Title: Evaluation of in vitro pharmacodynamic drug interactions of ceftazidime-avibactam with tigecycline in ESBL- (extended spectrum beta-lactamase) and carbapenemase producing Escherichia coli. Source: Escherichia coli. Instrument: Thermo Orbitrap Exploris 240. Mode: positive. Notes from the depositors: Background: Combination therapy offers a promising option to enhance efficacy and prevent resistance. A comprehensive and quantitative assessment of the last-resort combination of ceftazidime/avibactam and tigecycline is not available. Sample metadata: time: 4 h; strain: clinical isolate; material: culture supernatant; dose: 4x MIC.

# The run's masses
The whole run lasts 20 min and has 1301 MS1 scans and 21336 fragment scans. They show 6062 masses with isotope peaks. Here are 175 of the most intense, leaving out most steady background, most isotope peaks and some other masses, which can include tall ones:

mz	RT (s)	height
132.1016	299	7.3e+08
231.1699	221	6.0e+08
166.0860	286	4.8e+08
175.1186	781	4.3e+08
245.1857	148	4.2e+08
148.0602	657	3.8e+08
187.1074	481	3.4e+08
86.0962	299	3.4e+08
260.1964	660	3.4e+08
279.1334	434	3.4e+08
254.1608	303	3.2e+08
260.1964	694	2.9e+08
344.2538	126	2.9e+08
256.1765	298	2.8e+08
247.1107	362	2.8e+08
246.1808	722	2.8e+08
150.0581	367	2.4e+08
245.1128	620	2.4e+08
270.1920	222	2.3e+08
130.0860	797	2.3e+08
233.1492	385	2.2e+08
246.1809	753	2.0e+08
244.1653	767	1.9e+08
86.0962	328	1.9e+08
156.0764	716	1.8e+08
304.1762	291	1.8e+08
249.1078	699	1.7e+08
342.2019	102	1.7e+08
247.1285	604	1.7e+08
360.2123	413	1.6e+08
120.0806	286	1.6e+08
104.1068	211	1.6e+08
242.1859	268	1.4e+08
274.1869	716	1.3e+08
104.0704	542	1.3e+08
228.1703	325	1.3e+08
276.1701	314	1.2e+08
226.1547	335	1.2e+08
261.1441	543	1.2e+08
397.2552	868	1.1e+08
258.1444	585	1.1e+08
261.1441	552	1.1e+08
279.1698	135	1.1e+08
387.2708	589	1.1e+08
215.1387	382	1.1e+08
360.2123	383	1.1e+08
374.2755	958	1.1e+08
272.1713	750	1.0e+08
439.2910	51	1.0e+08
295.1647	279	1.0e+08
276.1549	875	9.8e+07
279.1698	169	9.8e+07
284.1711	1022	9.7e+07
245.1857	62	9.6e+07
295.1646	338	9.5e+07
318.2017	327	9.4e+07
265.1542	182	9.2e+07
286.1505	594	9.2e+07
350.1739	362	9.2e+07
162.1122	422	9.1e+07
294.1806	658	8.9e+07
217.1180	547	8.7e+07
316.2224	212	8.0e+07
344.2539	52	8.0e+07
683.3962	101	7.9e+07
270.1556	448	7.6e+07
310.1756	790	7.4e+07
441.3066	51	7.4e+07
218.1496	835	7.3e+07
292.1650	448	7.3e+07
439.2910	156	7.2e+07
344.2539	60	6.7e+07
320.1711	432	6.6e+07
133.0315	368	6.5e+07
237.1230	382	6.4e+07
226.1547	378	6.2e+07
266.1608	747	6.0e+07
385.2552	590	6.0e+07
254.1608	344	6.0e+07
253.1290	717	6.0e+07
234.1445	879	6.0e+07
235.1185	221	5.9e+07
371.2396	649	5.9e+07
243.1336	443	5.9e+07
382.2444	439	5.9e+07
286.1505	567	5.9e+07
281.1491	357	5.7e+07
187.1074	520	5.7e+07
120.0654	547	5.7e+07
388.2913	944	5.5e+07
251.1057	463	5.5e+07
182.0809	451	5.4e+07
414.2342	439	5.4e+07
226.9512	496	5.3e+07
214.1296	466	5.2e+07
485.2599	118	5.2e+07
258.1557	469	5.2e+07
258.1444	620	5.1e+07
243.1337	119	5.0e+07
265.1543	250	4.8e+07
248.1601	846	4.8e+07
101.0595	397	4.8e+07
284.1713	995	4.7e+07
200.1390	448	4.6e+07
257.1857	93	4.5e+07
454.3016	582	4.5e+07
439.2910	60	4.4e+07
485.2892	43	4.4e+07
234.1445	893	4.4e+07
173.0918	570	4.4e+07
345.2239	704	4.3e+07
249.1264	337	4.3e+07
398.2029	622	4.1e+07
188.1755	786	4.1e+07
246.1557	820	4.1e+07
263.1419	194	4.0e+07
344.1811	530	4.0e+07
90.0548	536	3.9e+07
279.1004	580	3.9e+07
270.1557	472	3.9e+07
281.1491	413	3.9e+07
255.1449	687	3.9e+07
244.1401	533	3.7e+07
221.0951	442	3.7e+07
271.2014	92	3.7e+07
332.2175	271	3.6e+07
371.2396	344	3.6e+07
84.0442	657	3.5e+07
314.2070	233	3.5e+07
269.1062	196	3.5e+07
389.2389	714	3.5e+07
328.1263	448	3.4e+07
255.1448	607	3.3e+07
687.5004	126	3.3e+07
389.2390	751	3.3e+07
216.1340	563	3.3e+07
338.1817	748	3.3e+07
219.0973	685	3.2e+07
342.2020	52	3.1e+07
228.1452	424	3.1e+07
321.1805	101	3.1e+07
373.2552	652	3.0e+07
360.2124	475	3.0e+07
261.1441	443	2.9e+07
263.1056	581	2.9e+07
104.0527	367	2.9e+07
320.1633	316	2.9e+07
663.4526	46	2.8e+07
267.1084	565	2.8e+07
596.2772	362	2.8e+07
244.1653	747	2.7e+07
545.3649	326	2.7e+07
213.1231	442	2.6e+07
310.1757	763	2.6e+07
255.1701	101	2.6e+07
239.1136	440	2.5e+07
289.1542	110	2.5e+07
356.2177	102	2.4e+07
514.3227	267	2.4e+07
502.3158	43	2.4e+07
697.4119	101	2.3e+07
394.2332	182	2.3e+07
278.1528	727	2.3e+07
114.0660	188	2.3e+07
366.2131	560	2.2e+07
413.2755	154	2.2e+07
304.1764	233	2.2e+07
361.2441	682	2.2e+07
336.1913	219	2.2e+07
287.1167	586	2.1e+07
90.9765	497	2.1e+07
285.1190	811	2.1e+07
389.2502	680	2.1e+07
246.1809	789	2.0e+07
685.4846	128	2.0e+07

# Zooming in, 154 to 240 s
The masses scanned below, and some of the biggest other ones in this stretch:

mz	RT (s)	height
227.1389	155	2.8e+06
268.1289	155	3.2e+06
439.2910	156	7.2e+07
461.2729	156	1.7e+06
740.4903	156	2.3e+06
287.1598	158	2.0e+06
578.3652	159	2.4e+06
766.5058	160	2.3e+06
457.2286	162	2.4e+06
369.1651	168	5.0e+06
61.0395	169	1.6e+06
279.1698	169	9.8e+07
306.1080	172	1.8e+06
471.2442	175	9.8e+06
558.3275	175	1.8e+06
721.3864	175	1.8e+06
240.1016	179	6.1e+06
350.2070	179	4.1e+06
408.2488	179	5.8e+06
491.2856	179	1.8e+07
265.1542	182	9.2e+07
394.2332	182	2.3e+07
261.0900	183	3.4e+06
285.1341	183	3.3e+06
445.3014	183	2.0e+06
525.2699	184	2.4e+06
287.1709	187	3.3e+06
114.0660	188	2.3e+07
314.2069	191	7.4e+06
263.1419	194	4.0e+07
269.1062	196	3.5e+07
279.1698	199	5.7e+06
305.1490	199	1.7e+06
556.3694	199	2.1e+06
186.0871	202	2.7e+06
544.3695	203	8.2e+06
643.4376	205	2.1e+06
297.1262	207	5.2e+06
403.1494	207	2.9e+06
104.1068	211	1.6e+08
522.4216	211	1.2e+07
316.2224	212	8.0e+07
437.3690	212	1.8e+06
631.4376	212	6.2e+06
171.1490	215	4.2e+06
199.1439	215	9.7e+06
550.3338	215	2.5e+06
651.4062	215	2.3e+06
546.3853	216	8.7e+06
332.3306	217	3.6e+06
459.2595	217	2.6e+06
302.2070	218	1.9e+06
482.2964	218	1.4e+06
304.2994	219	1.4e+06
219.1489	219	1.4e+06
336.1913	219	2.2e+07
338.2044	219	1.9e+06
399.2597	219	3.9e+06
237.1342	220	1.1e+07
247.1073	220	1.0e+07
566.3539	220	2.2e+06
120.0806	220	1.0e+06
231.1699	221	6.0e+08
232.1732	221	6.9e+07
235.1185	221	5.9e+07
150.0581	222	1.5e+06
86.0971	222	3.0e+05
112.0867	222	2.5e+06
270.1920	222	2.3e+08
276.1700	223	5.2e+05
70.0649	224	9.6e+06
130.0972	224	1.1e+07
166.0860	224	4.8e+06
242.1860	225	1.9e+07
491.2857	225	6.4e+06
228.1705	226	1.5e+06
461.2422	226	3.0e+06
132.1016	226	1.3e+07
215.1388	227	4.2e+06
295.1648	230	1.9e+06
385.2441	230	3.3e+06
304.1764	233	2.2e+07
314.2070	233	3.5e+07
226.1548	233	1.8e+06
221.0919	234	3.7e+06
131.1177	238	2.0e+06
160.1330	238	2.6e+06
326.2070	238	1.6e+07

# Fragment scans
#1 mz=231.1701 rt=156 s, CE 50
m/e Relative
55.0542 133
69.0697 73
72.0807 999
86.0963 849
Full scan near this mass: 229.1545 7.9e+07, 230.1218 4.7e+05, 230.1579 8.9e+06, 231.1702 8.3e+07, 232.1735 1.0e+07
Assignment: Marker ions: 86.0963 leucine/isoleucine immonium, 72.0807 valine immonium. [M+H]+ of ValylIsoleucine (C11H22N2O3); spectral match. CCC(C)C(NC(=O)C(N)C(C)C)C(=O)O Isomers are not excluded.

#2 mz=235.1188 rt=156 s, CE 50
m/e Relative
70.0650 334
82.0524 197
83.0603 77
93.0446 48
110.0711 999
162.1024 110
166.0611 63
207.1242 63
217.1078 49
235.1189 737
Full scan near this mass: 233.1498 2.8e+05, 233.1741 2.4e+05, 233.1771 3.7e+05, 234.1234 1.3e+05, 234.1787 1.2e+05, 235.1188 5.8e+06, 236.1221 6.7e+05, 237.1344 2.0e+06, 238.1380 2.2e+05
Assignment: Losses: CO (carbon monoxide) to 207.1242. Diagnostic: 110.0711 histidine immonium, 70.0650 pyrrolinium (proline/pyrrolidine immonium). Neutral formula C11H14N4O2 ([M+H]+); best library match Cyclo(his-pro), SMILES O=C1NC(Cc2cnc[nH]2)C(=O)N2CCCC12. Isomers are not excluded.

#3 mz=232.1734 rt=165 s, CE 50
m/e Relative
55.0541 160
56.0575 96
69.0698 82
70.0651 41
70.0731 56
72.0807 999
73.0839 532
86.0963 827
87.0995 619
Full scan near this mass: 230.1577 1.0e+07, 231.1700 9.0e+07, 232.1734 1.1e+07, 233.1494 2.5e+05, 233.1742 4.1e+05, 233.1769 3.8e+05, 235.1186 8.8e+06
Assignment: [M+H]+ of C11H22N2O3; a weak lead is ValylIsoleucine, CCC(C)C(NC(=O)C(N)C(C)C)C(=O)O or something close to it. What was isolated is the M+1 isotope of that ion. Estimated probability 0.51.

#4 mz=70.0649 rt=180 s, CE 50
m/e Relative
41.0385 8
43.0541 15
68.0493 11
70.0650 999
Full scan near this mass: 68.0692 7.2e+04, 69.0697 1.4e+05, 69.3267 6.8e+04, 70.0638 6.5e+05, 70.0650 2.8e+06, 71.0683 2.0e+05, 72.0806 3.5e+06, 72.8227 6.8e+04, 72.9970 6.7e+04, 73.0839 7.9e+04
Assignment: Neutral losses: HCN to 43.0541. Assigned product ions: 43.0541 C3H7+, 41.0385 C3H5+. Ion formula C4H8N+; adduct and structure open. May be an in-source fragment. Estimated probability 0.99.

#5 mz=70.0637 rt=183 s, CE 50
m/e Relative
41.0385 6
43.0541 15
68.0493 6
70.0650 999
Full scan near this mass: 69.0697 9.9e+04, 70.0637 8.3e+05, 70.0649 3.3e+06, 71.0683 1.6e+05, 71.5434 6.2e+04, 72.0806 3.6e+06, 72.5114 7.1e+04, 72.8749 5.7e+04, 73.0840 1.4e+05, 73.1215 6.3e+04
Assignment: Neutral losses: HCN to 43.0541. Tentative composition C4H8N+. Estimated probability 0.88.

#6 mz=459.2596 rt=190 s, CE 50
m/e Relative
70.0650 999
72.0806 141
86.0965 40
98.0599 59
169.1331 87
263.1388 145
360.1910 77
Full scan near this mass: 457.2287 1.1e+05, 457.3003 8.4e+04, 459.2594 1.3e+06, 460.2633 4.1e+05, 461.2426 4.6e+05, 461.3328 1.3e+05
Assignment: Peaks explained: 263.1388 C14H19N2O3+, 70.0650 C4H8N+. Likely formula C24H34N4O5 ([M+H]+, ion C24H35N4O5+). Estimated probability 1.00.
Ranked candidates for C24H34N4O5 [M+H]+:
- CC(C)C(N)C(=O)N1CCCC1C(=O)N1CCCC1C(=O)NC(Cc1ccccc1)C(=O)O (in silico) 0.22
- other 0.78

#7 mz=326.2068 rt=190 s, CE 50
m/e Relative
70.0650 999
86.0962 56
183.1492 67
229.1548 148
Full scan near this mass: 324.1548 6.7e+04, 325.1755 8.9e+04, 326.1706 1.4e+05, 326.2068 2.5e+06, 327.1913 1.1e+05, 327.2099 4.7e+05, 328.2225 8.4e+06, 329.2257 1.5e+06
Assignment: Fragments: 229.1548 C11H21N2O3+, 70.0650 C4H8N+. Likely formula C16H27N3O4 ([M+H]+, ion C16H28N3O4+). Estimated probability 0.99.
Ranked candidates for C16H27N3O4 [M+H]+:
- Pro-Ile-Pro, CCC(C)C(NC(=O)C1CCCN1)C(=O)N1CCCC1C(=O)O 0.16
- Ile-Pro-Pro, CCC(C)C(N)C(=O)N1CCCC1C(=O)N1CCCC1C(=O)O 0.08
- Pro-Leu-Pro, CC(C)CC(NC(=O)C1CCCN1)C(=O)N1CCCC1C(=O)O 0.07
- other 0.69

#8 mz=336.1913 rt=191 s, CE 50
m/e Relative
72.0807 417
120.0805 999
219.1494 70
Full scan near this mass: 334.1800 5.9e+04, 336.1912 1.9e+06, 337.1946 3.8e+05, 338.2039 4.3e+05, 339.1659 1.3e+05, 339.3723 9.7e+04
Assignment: Peaks explained: 120.0805 C8H10N+, 72.0807 C4H10N+. Likely formula C17H25N3O4 ([M+H]+, ion C17H26N3O4+). Estimated probability 0.99.
Ranked candidates for C17H25N3O4 [M+H]+:
- Phe-Val-Ala, CC(NC(=O)C(NC(=O)C(N)Cc1ccccc1)C(C)C)C(=O)O 0.12
- Val-Phe-Ala, CC(NC(=O)C(Cc1ccccc1)NC(=O)C(N)C(C)C)C(=O)O 0.08
- other 0.80

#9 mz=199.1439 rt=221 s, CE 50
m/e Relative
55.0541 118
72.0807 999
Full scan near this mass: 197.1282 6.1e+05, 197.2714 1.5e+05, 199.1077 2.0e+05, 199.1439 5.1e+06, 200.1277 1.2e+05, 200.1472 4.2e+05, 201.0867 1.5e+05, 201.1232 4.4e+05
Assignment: Peaks explained: 72.0807 C4H10N+, 55.0541 C4H7+. Ion formula C10H19N2O2+; adduct and structure open. Estimated probability 1.00.

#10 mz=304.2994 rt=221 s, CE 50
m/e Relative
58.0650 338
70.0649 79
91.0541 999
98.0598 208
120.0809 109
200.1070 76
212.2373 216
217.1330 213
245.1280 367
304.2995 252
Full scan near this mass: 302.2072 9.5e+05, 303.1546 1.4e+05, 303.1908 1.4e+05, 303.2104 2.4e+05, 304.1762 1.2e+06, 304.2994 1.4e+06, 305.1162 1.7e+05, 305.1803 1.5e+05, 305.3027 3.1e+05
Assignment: Peaks explained: 212.2373 C14H30N+, 120.0809 C8H10N+, 91.0541 C7H7+, 58.0650 C3H8N+. [M]+ of C21H38N: Benzododecinium, CCCCCCCCCCCC[N+](C)(C)Cc1ccccc1, or an isomer much like it. Estimated probability 0.97.

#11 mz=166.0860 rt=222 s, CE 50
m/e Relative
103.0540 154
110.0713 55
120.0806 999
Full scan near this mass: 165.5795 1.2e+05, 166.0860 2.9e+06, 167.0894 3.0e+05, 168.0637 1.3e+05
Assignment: Neutral losses: CH2O2 (formic acid (or H2O + CO)) to 120.0806. Diagnostic: 120.0806 phenylalanine immonium. [M+H]+, C9H11NO2, NC(Cc1ccccc1)C(=O)O, Phenylalanine [level 2]

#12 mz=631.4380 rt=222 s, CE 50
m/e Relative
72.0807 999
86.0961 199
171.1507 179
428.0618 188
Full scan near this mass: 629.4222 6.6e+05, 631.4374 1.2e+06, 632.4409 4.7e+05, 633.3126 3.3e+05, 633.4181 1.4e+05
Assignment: Likely formula C15H29N3O4 ([2M+H]+, ion C30H59N6O8+). This ion alone may not settle the call. Estimated probability 0.92.

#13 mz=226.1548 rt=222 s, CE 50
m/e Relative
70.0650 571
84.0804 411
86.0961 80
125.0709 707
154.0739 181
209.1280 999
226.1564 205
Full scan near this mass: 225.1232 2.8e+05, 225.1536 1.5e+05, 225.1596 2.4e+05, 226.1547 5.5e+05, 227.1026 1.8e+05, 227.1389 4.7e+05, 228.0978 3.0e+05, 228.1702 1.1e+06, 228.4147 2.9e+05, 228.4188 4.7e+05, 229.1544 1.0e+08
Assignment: Peaks explained: 209.1280 C11H17N2O2+, 125.0709 C6H9N2O+. Likely formula C11H19N3O2 ([M+H]+, ion C11H20N3O2+). Estimated probability 0.82.

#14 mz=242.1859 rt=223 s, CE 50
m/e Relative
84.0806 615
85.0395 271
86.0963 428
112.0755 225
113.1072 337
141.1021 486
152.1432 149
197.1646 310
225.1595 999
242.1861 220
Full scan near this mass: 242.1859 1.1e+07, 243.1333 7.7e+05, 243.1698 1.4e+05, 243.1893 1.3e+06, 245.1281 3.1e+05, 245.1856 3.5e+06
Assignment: Peaks explained: 225.1595 C12H21N2O2+, 141.1021 C7H13N2O+, 84.0806 C5H10N+. Likely formula C12H23N3O2 ([M+H]+, ion C12H24N3O2+). Estimated probability 0.74.
Ranked candidates for C12H23N3O2 [M+H]+:
- 3-(4-aminobutyl)-6-(2-methylpropyl)piperazine-2,5-dione, CC(C)CC1NC(=O)C(CCCCN)NC1=O 0.34
- 3-(4-aminobutyl)-6-[(2S)-butan-2-yl]piperazine-2,5-dione, CCC(C)C1NC(=O)C(CCCCN)NC1=O (in silico) 0.12
- other 0.54

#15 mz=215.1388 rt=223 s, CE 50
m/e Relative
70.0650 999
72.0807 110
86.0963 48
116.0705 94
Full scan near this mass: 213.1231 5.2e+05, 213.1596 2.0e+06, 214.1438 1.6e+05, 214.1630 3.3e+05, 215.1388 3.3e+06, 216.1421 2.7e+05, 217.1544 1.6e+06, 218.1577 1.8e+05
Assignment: Peaks explained: 116.0705 C5H10NO2+, 86.0963 C5H12N+, 72.0807 C4H10N+, 70.0650 C4H8N+. H-Pro-Val-OH, C10H18N2O3, [M+H]+, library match (level 2). SMILES CC(C)C(NC(=O)C1CCCN1)C(=O)O A positional isomer or stereoisomer could give the same spectrum.

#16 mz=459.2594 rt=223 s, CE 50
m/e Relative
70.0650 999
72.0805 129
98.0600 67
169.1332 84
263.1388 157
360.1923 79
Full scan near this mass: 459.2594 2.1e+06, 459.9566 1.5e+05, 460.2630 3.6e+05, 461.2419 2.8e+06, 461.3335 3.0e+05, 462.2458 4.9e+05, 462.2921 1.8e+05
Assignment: Assigned product ions: 263.1388 C14H19N2O3+, 169.1332 C9H17N2O+, 72.0805 C4H10N+, 70.0650 C4H8N+. Likely formula C24H34N4O5 ([M+H]+, ion C24H35N4O5+). Estimated probability 1.00.
Ranked candidates for C24H34N4O5 [M+H]+:
- CC(C)C(N)C(=O)N1CCCC1C(=O)N1CCCC1C(=O)NC(Cc1ccccc1)C(=O)O (in silico) 0.22
- other 0.78

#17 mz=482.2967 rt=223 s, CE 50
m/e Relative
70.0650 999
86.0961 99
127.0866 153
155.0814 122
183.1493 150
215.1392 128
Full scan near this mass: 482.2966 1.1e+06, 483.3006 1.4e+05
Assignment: Ion formula C23H40N5O6+; adduct and structure open. Estimated probability 1.00. Likely class: Polypeptides.

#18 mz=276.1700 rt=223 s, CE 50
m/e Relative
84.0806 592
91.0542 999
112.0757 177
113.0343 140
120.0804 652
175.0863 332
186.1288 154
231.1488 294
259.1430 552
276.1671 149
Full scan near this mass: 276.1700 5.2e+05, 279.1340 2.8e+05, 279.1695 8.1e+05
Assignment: Likely formula C15H21N3O2 ([M+H]+, ion C15H22N3O2+). Estimated probability 0.96.
Ranked candidates for C15H21N3O2 [M+H]+:
- 3-(4-aminobutyl)-6-benzylpiperazine-2,5-dione, NCCCCC1NC(=O)C(Cc2ccccc2)NC1=O 0.17
- CC(C)(N)CC1NC(=O)C(Cc2ccccc2)NC1=O (in silico) 0.05
- other 0.78

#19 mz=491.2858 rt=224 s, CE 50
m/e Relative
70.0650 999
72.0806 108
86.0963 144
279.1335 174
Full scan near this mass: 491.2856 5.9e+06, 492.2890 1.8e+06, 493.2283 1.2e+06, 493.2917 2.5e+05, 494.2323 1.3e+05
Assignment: Fragment formulas: 279.1335 C14H19N2O4+, 86.0963 C5H12N+, 72.0806 C4H10N+, 70.0650 C4H8N+. Likely formula C25H38N4O6 ([M+H]+, ion C25H39N4O6+). Estimated probability 1.00.
Ranked candidates for C25H38N4O6 [M+H]+:
- CC(C)CC(NC(=O)C(N)C(C)C)C(=O)N1CCCC1C(=O)NC(Cc1ccc(O)cc1)C(=O)O (in silico) 0.07
- CCC(C)C(NC(=O)C(N)C(C)C)C(=O)N1CCCC1C(=O)NC(Cc1ccc(O)cc1)C(=O)O (in silico) 0.05
- other 0.88

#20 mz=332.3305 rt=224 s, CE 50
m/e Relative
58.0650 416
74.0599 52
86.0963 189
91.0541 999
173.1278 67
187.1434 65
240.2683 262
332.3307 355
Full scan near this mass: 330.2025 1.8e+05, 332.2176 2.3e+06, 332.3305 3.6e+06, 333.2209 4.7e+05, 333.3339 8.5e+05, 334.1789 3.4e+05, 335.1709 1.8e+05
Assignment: Assigned product ions: 240.2683 C16H34N+, 91.0541 C7H7+, 86.0963 C5H12N+, 58.0650 C3H8N+. Ion formula C23H42N+; adduct and structure open. Estimated probability 1.00.

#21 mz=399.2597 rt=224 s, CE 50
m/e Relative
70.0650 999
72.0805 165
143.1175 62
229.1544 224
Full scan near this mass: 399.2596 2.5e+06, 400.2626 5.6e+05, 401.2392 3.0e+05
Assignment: Likely formula C19H34N4O5 ([M+H]+, ion C19H35N4O5+). Estimated probability 0.99.
Ranked candidates for C19H34N4O5 [M+H]+:
- CCC(C)C(NC(=O)C1CCCN1C(=O)C(NC(=O)C(C)N)C(C)C)C(=O)O 0.13
- CC(C)CC(NC(=O)C1CCCN1C(=O)C(NC(=O)C(C)N)C(C)C)C(=O)O (in silico) 0.03
- other 0.84

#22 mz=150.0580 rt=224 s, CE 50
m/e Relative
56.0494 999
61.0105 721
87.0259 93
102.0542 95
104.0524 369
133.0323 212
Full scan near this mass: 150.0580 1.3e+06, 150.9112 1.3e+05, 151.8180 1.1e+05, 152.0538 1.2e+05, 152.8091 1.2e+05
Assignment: Assigned ions: 61.0105 C2H5S+, 56.0494 C3H6N+. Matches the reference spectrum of Methionine. Formula C5H11NO2S, ion [M+H]+, structure NC(CCSC)C(=O)O.

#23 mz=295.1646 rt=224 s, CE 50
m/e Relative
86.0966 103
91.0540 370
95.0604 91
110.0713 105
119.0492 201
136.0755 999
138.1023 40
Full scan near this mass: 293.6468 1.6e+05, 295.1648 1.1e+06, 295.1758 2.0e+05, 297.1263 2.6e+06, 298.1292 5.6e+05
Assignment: Fragment formulas: 136.0755 C8H10NO+, 119.0492 C8H7O+, 91.0540 C7H7+. [M+H]+ of C15H22N2O4. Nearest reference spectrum H-Tyr-Ile-OH, CCC(C)C(NC(=O)C(N)Cc1ccc(O)cc1)C(=O)O; the fit is partial, so an isomer is as likely. Alternative with the same formula: H-Tyr-Leu-OH (CC(C)CC(NC(=O)C(N)Cc1ccc(O)cc1)C(=O)O).

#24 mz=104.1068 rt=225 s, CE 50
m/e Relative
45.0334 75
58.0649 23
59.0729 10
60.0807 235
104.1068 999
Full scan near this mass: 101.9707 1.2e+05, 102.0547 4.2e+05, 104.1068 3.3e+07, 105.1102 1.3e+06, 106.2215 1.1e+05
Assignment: Level 2: Choline | C5H14NO | [M]+ | C[N+](C)(C)CCO

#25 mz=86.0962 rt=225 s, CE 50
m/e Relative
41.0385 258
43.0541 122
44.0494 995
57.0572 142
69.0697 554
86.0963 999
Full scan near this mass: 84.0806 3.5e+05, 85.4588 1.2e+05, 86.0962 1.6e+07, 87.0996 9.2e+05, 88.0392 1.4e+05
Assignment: This mass peaks at the same time as that of scan 1, which has this ion among its fragments, so it may be a piece formed before the scan. Going by this scan only: Assigned ions: 69.0697 C5H9+, 44.0494 C2H6N+, 41.0385 C3H5+. Ion formula C5H12N+; adduct and structure open. Estimated probability 1.00.

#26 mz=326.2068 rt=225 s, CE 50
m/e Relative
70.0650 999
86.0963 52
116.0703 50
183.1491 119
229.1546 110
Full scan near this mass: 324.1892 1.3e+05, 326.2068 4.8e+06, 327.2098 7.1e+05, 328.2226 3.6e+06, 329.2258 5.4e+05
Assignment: Assigned ions: 183.1491 C10H19N2O+, 70.0650 C4H8N+. Likely formula C16H27N3O4 ([M+H]+, ion C16H28N3O4+). Estimated probability 0.99.
Ranked candidates for C16H27N3O4 [M+H]+:
- Pro-Ile-Pro, CCC(C)C(NC(=O)C1CCCN1)C(=O)N1CCCC1C(=O)O 0.16
- Ile-Pro-Pro, CCC(C)C(N)C(=O)N1CCCC1C(=O)N1CCCC1C(=O)O 0.08
- Pro-Leu-Pro, CC(C)CC(NC(=O)C1CCCN1)C(=O)N1CCCC1C(=O)O 0.07
- other 0.69

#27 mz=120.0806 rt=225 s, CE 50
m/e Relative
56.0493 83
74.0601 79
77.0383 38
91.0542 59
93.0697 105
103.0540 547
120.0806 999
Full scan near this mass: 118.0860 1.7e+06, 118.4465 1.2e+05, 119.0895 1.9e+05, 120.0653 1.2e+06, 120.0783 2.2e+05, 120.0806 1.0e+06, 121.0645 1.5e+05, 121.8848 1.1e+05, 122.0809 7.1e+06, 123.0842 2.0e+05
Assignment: Fragments: 103.0540 C8H7+, 93.0697 C7H9+, 91.0542 C7H7+, 77.0383 C6H5+, 56.0493 C3H6N+. Ion formula C8H10N+; adduct and structure open. May be an in-source fragment. Estimated probability 1.00.

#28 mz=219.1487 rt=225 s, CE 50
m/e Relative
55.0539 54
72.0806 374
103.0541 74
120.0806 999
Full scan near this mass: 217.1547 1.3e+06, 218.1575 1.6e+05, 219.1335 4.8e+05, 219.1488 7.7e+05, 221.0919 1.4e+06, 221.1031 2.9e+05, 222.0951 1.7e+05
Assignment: Ion formula C13H19N2O+; adduct and structure open. Estimated probability 1.00.

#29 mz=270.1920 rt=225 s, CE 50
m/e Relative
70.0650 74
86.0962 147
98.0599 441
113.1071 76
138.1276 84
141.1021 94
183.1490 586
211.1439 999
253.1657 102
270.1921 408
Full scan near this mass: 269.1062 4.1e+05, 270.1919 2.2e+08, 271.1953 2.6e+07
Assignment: Assigned ions: 253.1657 C12H21N4O2+, 211.1439 C11H19N2O2+, 183.1490 C10H19N2O+, 141.1021 C7H13N2O+, 98.0599 C5H8NO+, 86.0962 C5H12N+. Likely formula C12H23N5O2 ([M+H]+, ion C12H24N5O2+). Estimated probability 1.00. Likely class: Carboxylic acids and derivatives.
Ranked candidates for C12H23N5O2 [M+H]+:
- cyclo(L-Leu-Arg), CC(C)CC1NC(=O)C(CCCNC(=N)N)NC1=O 0.44
- CCC(C)C1NC(=O)C(CCCNC(=N)N)NC1=O (in silico) 0.07
- other 0.49

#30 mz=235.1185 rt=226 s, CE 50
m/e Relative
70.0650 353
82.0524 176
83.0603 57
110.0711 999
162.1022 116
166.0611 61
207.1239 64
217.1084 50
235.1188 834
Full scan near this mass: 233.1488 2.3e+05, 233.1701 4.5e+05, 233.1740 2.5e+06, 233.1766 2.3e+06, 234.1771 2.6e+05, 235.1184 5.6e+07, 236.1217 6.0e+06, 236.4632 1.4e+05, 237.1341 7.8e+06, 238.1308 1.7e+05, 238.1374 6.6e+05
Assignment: Assigned product ions: 162.1022 C9H12N3+, 110.0711 C5H8N3+, 70.0650 C4H8N+. Cyclo(his-pro), C11H14N4O2, [M+H]+, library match (level 2). SMILES O=C1NC(Cc2cnc[nH]2)C(=O)N2CCCC12 A positional isomer or stereoisomer could give the same spectrum.

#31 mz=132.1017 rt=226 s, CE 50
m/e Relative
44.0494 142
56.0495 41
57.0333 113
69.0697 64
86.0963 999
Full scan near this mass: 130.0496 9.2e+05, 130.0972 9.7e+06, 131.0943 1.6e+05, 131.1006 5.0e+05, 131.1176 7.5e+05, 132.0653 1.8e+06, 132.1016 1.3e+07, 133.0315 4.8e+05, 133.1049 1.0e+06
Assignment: Losses: CH2O2 (formic acid (or H2O + CO)) to 86.0963, C4H8O2 (C4H8O2) to 44.0494. Characteristic ions: 86.0963 leucine/isoleucine immonium. Tentative: Leucine (C6H13NO2, [M+H]+), CC(C)CC(N)C(=O)O, or a close isomer. Alternative with the same formula: Norleucine (CCCCC(N)C(=O)O).

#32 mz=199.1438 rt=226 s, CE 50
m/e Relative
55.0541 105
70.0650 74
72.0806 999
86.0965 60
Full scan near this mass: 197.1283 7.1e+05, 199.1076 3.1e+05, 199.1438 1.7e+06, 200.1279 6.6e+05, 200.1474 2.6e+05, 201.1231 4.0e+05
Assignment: Assigned product ions: 72.0806 C4H10N+, 70.0650 C4H8N+, 55.0541 C4H7+. Ion formula C10H19N2O2+; adduct and structure open. Estimated probability 1.00.

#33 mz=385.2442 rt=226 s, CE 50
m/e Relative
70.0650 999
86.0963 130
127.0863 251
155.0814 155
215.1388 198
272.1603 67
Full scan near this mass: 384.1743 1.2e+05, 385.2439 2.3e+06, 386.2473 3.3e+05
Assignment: Likely formula C18H32N4O5 ([M+H]+, ion C18H33N4O5+). Estimated probability 0.96.
Ranked candidates for C18H32N4O5 [M+H]+:
- CC(C)CC(N)C(=O)NCC(=O)N1CCCC1C(=O)NC(C(=O)O)C(C)C (in silico) 0.11
- CCC(C)C(N)C(=O)NCC(=O)N1CCCC1C(=O)NC(C(=O)O)C(C)C (in silico) 0.09
- other 0.80

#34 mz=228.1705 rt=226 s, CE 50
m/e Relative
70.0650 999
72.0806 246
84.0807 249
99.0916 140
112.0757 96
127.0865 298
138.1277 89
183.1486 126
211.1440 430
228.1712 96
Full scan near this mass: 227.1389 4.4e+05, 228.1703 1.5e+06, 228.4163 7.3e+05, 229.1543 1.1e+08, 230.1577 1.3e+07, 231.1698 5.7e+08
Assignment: Fragments: 211.1440 C11H19N2O2+, 127.0865 C6H11N2O+, 70.0650 C4H8N+. Ion formula C11H22N3O2+; adduct and structure open. Estimated probability 0.99.
Ranked candidates for C11H21N3O2 [M+H]+:
- CC(C)CC1NC(=O)C(CCCN)NC1=O (in silico) 0.07
- 3-(4-aminobutyl)-6-propan-2-ylpiperazine-2,5-dione, CC(C)C1NC(=O)C(CCCCN)NC1=O (in silico) 0.04
- other 0.89

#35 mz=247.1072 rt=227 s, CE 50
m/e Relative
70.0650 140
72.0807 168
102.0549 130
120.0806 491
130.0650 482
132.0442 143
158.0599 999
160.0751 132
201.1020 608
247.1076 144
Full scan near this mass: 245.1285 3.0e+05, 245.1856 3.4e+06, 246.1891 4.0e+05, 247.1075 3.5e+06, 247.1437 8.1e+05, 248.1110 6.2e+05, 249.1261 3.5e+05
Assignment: Assigned product ions: 201.1020 C12H13N2O+, 158.0599 C10H8NO+, 120.0806 C8H10N+. Likely formula C13H14N2O3 ([M+H]+, ion C13H15N2O3+). Estimated probability 0.96. Likely class: Carboxylic acids and derivatives.
Ranked candidates for C13H14N2O3 [M+H]+:
- CC1NC(C(=O)O)CC12C(=O)Nc1ccccc12 (in silico) 0.10
- CC1NC(C)C2(OC1=O)C(=O)Nc1ccccc12 (in silico) 0.03
- other 0.87

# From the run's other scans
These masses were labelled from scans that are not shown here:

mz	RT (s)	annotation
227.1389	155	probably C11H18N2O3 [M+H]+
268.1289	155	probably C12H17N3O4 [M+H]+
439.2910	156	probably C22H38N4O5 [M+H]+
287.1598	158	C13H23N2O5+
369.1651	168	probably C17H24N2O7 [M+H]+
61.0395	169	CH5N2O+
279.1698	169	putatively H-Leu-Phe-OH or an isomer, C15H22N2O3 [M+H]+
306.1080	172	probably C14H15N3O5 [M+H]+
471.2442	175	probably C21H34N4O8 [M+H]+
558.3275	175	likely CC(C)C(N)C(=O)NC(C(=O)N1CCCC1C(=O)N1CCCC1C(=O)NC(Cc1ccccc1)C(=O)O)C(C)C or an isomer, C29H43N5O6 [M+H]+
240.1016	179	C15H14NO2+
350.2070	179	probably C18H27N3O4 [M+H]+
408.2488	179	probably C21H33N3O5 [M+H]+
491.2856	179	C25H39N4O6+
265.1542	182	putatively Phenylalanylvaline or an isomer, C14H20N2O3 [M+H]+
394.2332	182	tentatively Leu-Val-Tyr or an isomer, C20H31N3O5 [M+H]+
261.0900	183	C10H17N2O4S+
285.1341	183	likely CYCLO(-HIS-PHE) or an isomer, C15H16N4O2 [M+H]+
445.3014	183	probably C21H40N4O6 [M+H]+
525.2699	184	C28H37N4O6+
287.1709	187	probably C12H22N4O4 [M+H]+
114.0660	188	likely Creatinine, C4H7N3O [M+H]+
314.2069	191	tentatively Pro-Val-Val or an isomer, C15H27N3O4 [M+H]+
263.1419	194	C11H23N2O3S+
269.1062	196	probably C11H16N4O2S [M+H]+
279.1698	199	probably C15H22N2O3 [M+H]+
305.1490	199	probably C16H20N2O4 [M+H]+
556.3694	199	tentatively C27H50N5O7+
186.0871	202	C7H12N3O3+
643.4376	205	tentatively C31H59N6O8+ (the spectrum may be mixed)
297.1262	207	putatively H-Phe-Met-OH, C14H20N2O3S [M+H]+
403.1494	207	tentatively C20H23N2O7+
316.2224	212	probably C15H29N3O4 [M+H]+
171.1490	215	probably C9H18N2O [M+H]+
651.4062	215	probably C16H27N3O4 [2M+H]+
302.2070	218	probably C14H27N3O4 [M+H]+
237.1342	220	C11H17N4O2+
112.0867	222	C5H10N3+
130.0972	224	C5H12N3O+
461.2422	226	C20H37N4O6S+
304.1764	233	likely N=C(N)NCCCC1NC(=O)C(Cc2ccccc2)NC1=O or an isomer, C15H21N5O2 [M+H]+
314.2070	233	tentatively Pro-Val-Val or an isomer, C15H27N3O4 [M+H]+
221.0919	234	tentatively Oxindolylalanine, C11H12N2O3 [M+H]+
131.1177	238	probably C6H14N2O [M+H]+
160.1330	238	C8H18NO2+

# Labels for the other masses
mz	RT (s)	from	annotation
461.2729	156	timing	probably [M+Na]+ of the molecule that gives 439.2910 (C22H38N4O5)
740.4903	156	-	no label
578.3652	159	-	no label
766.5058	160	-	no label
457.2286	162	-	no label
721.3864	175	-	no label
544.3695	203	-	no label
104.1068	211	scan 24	putatively Choline, C5H14NO [M]+
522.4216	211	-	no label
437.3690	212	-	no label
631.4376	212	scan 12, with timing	probably [2M+H]+ of the molecule that gives 316.2224 (C15H29N3O4)
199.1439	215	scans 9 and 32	C10H19N2O2+
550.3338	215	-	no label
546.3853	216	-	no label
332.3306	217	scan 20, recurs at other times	C23H42N+ (perhaps background, or a peak's tail)
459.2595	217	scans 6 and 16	probably C24H34N4O5 [M+H]+
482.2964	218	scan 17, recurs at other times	C23H40N5O6+ (perhaps background, or a peak's tail)
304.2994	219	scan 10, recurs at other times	Benzododecinium or an isomer, C21H38N [M]+, usually a lab contaminant (perhaps background, or a peak's tail)
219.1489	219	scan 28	C13H19N2O+
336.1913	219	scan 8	probably C17H25N3O4 [M+H]+
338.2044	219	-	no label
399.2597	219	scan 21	probably C19H34N4O5 [M+H]+
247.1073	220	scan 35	probably C13H14N2O3 [M+H]+
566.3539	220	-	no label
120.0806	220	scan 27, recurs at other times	C8H10N+ (perhaps background, or a peak's tail)
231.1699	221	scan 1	putatively ValylIsoleucine or an isomer, C11H22N2O3 [M+H]+
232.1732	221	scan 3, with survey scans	probably an isotope peak of 231.1699
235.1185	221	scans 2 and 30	putatively Cyclo(his-pro), C11H14N4O2 [M+H]+
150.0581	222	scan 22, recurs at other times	putatively Methionine, C5H11NO2S [M+H]+ (perhaps background, or a peak's tail)
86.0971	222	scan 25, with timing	C5H12N+, probably an in-source fragment of the molecule that gives 231.1699 (putatively ValylIsoleucine or an isomer)
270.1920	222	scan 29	probably C12H23N5O2 [M+H]+
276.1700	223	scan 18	probably C15H21N3O2 [M+H]+
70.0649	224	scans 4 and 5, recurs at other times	C4H8N+ (perhaps background, or a peak's tail)
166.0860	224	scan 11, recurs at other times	putatively Phenylalanine, C9H11NO2 [M+H]+ (perhaps background, or a peak's tail)
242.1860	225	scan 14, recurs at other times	probably C12H23N3O2 [M+H]+ (perhaps background, or a peak's tail)
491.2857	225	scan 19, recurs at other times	probably C25H38N4O6 [M+H]+ (perhaps background, or a peak's tail)
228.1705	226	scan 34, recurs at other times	C11H22N3O2+ (perhaps background, or a peak's tail)
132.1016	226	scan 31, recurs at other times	tentatively Leucine or an isomer, C6H13NO2 [M+H]+ (perhaps background, or a peak's tail)
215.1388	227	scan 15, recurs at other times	putatively H-Pro-Val-OH, C10H18N2O3 [M+H]+ (perhaps background, or a peak's tail)
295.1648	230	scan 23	tentatively H-Tyr-Ile-OH or an isomer, C15H22N2O4 [M+H]+
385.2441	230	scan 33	probably C18H32N4O5 [M+H]+
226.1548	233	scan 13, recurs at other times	probably C11H19N3O2 [M+H]+ (perhaps background, or a peak's tail)
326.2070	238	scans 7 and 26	probably C16H27N3O4 [M+H]+

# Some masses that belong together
- At 156 s, 2 masses probably come from one molecule, C22H38N4O5: 439.2910 [M+H]+ and 461.2729 [M+Na]+.
- At 212 s, 2 masses probably come from one molecule, C15H29N3O4: 316.2224 [M+H]+ and 631.4376 [2M+H]+.
- At 221 s, 2 masses probably come from one molecule, putatively ValylIsoleucine or an isomer (C11H22N2O3): 231.1699 [M+H]+ and 86.0971 fragment.